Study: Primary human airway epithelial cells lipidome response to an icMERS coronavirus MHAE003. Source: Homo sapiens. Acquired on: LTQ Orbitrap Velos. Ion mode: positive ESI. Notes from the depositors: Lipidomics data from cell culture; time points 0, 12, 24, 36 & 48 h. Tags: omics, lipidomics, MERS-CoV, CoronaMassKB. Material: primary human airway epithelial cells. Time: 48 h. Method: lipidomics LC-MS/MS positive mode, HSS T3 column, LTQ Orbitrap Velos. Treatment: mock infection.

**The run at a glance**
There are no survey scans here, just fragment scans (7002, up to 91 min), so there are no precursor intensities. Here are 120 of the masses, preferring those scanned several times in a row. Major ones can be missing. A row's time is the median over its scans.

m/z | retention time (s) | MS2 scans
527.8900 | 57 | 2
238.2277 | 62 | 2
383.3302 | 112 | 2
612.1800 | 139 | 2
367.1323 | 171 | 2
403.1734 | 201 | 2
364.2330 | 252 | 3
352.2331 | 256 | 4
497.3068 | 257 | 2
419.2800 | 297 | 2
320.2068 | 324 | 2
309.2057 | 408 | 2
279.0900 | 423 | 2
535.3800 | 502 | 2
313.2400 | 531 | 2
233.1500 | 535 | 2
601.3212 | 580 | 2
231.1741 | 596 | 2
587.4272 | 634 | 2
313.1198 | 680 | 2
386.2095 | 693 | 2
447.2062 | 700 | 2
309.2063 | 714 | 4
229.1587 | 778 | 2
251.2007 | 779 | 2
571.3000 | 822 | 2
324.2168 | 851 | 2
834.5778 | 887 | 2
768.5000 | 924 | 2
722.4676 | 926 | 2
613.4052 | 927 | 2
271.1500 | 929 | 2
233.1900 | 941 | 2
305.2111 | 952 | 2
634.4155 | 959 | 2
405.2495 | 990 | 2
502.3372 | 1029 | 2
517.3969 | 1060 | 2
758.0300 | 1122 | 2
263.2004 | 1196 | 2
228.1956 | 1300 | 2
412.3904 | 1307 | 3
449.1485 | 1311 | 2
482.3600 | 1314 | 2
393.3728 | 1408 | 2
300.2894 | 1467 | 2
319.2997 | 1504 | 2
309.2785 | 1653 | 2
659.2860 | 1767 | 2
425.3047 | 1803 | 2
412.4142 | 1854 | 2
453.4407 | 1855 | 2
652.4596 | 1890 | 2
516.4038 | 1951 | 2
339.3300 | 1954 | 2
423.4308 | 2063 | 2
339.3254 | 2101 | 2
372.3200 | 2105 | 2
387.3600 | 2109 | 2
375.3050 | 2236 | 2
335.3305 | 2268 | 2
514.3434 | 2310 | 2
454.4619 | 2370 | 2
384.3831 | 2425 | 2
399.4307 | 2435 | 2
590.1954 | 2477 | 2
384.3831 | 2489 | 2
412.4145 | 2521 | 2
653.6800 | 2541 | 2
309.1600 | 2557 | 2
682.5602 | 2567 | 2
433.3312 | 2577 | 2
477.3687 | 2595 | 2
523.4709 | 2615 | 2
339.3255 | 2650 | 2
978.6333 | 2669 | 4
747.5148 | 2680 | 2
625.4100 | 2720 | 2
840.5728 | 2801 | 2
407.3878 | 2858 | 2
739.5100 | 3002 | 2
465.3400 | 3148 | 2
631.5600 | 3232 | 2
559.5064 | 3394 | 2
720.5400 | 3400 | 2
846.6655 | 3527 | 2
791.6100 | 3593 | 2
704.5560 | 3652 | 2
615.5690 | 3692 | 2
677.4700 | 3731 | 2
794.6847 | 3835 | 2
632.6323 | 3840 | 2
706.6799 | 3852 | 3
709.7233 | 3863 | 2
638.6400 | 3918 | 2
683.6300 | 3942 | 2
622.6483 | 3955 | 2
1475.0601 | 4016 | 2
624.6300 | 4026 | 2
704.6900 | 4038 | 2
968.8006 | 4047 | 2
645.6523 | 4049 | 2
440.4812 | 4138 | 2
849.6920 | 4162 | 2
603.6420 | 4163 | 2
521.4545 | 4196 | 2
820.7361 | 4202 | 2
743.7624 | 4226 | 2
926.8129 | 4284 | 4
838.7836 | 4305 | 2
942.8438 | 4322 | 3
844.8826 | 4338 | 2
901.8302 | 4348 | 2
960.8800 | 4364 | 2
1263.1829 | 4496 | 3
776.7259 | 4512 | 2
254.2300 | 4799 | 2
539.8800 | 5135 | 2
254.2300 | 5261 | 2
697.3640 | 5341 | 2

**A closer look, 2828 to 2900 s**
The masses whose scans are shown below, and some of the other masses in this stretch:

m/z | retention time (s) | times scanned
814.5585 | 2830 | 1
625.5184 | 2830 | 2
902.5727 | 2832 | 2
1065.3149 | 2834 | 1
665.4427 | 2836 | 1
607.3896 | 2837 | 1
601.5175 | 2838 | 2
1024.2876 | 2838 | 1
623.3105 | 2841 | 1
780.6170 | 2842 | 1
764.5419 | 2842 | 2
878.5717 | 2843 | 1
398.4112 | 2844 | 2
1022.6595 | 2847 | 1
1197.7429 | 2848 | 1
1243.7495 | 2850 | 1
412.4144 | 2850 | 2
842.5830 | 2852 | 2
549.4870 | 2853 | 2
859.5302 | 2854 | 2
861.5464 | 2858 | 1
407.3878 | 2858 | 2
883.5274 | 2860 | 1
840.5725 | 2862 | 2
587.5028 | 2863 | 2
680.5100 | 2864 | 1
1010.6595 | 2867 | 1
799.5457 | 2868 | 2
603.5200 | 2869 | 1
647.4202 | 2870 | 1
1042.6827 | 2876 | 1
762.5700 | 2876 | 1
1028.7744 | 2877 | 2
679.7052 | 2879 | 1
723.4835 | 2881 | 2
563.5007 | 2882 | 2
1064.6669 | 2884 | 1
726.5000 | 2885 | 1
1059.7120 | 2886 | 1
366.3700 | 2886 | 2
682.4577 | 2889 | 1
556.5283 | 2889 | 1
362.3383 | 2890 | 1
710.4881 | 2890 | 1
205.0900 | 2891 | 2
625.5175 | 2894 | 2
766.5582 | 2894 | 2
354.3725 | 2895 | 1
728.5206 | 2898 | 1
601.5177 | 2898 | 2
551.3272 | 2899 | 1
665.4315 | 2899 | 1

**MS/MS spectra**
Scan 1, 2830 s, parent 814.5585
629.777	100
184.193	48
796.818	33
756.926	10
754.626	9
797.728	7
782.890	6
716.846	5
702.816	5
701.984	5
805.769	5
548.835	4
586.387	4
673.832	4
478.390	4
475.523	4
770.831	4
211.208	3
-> Best ion formula, uncertain: C44H81NO10P+. Some main peaks are unassigned, so the spectrum may be mixed.

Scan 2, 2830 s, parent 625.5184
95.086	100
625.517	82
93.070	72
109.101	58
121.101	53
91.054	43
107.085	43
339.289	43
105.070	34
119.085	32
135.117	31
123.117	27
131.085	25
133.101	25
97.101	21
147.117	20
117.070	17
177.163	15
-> Likely formula C41H70O5 ([M+H-H2O]+, ion C41H69O4+). Estimated probability 0.97.

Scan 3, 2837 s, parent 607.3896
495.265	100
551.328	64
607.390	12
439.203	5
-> Precursor loses C4H8 to 551.328. Best ion formula, uncertain: C38H56O4P+. Estimated probability 0.70.
Chance of each structure for C38H55O4P [M+H]+:
- CC(C)(C)c1ccc(OP(=O)(Oc2ccc(C(C)(C)C)cc2C(C)(C)C)Oc2ccc(C(C)(C)C)cc2C(C)(C)C)cc1 (in silico) 14%
- not listed 86%

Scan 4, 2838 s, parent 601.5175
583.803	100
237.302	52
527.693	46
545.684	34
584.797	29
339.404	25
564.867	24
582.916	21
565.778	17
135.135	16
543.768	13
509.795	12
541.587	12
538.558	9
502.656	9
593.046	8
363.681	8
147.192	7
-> Best ion formula, uncertain: C39H69O4+. This scan alone may not settle the call.

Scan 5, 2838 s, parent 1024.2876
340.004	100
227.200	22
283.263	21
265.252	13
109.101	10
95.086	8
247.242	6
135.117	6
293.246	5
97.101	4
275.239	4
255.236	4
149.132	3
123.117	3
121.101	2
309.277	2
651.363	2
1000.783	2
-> Small ions: 135.117 C10H15+, 109.101 C8H13+, 95.086 C7H11+.

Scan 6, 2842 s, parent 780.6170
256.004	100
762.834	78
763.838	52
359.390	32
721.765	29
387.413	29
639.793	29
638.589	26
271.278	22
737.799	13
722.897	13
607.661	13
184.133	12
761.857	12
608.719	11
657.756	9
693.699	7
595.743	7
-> Best ion formula, uncertain: C42H86NO11+. This scan alone may not settle the call. Some main peaks are unassigned, so the spectrum may be mixed.

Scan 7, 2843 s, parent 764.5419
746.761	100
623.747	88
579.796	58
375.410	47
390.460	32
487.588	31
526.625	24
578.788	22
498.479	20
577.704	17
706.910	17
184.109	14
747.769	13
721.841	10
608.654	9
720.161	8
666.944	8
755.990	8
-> Best ion formula, uncertain: C40H79NO10P+. Some main peaks are unassigned, so the spectrum may be mixed.

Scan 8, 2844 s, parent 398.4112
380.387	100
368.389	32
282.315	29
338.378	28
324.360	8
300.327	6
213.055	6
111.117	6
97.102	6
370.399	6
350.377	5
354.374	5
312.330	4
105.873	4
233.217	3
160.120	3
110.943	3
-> Small ions: 111.117 C8H15+, 97.102 C7H13+.

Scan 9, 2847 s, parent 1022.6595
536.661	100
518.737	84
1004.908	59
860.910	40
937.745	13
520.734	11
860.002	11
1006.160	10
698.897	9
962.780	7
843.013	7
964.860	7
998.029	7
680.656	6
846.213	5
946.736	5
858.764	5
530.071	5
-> Best ion formula, uncertain: C52H96NO18+. This scan alone may not settle the call.

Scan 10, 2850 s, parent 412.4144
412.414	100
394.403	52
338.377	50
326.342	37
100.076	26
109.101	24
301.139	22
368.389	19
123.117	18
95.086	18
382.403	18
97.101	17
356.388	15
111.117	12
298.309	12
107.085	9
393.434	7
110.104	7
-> Precursor loses H2O to 394.403, CH2O to 382.403. Best ion formula, uncertain: C26H54NO2+. This scan alone may not settle the call. Estimated probability 0.77.

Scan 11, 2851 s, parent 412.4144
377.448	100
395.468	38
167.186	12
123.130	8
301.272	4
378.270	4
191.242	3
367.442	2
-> Best ion formula, uncertain: C26H54NO2+. Some main peaks are unassigned, so the spectrum may be mixed.

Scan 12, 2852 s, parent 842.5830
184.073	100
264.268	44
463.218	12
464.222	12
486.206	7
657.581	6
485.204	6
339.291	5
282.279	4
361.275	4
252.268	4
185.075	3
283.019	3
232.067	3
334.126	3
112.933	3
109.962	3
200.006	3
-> Best ion formula, uncertain: C46H85NO10P+. This scan alone may not settle the call. Estimated probability 0.68.

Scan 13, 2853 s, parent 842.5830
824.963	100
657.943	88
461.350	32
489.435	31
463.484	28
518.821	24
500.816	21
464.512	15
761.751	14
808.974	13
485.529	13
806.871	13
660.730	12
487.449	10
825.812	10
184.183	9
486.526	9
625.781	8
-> Best ion formula, uncertain: C46H85NO10P+. This scan alone may not settle the call. Some main peaks are unassigned, so the spectrum may be mixed.

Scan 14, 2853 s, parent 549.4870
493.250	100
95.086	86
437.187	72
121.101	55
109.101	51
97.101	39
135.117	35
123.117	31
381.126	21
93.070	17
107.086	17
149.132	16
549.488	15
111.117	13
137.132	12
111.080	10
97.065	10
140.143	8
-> Best ion formula, uncertain: C35H65O4+. Estimated probability 0.51.

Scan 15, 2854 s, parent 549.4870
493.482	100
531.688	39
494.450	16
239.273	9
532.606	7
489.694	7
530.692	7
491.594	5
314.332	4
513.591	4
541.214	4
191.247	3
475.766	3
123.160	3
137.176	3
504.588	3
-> Best ion formula, uncertain: C35H65O4+. This scan alone may not settle the call.

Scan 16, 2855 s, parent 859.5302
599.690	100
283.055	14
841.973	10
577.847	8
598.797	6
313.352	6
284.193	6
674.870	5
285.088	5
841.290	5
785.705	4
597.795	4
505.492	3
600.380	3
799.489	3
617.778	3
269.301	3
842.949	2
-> Best ion formula, uncertain: C50H76NaO10+. Some main peaks are unassigned, so the spectrum may be mixed.

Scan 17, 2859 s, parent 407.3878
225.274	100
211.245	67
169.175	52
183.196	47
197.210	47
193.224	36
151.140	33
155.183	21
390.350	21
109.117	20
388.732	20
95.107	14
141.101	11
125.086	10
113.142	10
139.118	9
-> Composition C27H51O2+; not identified further. This scan alone may not settle the call. Some main peaks are unassigned, so the spectrum may be mixed.

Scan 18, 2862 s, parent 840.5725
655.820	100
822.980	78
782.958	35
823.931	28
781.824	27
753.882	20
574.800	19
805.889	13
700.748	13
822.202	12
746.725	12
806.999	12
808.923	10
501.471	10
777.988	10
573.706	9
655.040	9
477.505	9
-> Best ion formula, uncertain: C46H83NO10P+. Some main peaks are unassigned, so the spectrum may be mixed.

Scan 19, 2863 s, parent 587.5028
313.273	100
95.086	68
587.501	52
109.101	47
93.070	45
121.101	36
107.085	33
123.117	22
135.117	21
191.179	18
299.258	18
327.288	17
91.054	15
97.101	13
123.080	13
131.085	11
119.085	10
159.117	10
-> Best ion formula, uncertain: C38H67O4+.

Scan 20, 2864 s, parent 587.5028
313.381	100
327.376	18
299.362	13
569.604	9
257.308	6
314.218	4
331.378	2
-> Best ion formula, uncertain: C38H67O4+. This scan alone may not settle the call. Some main peaks are unassigned, so the spectrum may be mixed.

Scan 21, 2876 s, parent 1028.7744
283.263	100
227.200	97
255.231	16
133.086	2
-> Best ion formula, uncertain: C54H110NO16+. Estimated probability 0.58.
Chance of each structure for C54H106O16 [M+NH4]+:
- CCCCCCCCCCCCCCCC(=O)OCCOCCOCCOCCOCCOCCOCCOCCOCCOCCOCCOCCOCCOC(=O)CCCCCCCCCCC (in silico) 21%
- not listed 79%

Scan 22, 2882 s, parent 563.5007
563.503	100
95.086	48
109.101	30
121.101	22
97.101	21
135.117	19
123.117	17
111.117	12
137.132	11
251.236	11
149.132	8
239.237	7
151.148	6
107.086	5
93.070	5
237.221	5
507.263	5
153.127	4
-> Best ion formula, uncertain: C36H67O4+.

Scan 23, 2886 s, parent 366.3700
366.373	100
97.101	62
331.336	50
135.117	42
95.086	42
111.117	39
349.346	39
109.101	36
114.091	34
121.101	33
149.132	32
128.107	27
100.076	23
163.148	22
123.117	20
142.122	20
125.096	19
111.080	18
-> Best ion formula, uncertain: C24H48NO+. This scan alone may not settle the call. Estimated probability 0.65.

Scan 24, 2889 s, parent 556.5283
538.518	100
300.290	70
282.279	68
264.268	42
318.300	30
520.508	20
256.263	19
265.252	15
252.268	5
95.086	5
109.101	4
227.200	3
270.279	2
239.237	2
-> Likely formula C34H69NO4 ([M+H]+, ion C34H70NO4+). Estimated probability 0.97.

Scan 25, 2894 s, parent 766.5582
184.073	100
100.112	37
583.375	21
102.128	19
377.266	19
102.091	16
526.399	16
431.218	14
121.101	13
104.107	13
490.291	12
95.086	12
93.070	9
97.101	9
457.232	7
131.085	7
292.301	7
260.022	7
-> Best ion formula, uncertain: C40H81NO10P+. Estimated probability 0.80.

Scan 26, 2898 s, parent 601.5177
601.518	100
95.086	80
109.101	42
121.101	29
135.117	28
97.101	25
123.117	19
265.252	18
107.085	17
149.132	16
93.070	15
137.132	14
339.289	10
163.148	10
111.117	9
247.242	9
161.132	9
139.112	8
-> Likely formula C39H70O5 ([M+H-H2O]+, ion C39H69O4+). Estimated probability 0.84.

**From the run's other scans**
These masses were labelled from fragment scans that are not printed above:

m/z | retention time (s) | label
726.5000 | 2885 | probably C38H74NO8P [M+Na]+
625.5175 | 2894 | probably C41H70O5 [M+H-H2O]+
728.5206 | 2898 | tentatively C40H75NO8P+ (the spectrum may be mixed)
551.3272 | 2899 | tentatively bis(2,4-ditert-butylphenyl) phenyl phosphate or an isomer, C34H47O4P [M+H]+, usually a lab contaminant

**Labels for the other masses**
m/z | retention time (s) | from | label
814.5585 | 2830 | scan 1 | tentatively C44H81NO10P+ (the spectrum may be mixed)
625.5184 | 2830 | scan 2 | probably C41H70O5 [M+H-H2O]+
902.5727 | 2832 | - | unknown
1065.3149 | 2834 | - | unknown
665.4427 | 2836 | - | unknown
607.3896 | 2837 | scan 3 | tentatively C38H56O4P+
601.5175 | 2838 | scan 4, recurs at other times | tentatively C39H69O4+ (perhaps background, or a peak's tail)
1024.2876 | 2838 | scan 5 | unknown
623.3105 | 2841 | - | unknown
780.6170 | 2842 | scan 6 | tentatively C42H86NO11+ (the spectrum may be mixed)
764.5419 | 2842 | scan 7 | tentatively C40H79NO10P+ (the spectrum may be mixed)
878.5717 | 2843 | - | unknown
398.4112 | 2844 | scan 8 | unknown
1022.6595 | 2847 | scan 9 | tentatively C52H96NO18+
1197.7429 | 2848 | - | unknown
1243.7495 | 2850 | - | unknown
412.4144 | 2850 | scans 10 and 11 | tentatively C26H54NO2+
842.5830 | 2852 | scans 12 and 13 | tentatively C46H85NO10P+
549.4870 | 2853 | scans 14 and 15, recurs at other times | tentatively C35H65O4+ (perhaps background, or a peak's tail)
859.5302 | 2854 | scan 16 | tentatively C50H76NaO10+ (the spectrum may be mixed)
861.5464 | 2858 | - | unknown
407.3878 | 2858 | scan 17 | probably C27H51O2+ (the spectrum may be mixed)
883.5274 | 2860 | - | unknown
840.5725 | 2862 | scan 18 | tentatively C46H83NO10P+ (the spectrum may be mixed)
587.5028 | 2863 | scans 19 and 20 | tentatively C38H67O4+
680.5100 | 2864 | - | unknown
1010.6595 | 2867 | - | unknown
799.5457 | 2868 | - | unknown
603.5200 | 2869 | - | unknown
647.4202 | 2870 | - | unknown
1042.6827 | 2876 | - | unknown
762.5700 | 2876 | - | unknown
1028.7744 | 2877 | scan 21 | tentatively C54H110NO16+
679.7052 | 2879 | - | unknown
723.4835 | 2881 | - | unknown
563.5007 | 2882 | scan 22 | tentatively C36H67O4+
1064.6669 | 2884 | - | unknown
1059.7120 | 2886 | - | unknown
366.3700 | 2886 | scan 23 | tentatively C24H48NO+
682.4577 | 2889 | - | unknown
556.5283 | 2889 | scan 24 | probably C34H69NO4 [M+H]+
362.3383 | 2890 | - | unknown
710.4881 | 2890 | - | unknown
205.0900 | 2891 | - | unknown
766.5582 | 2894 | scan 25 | tentatively C40H81NO10P+
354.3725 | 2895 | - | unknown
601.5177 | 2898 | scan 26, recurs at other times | probably C39H70O5 [M+H-H2O]+ (perhaps background, or a peak's tail)
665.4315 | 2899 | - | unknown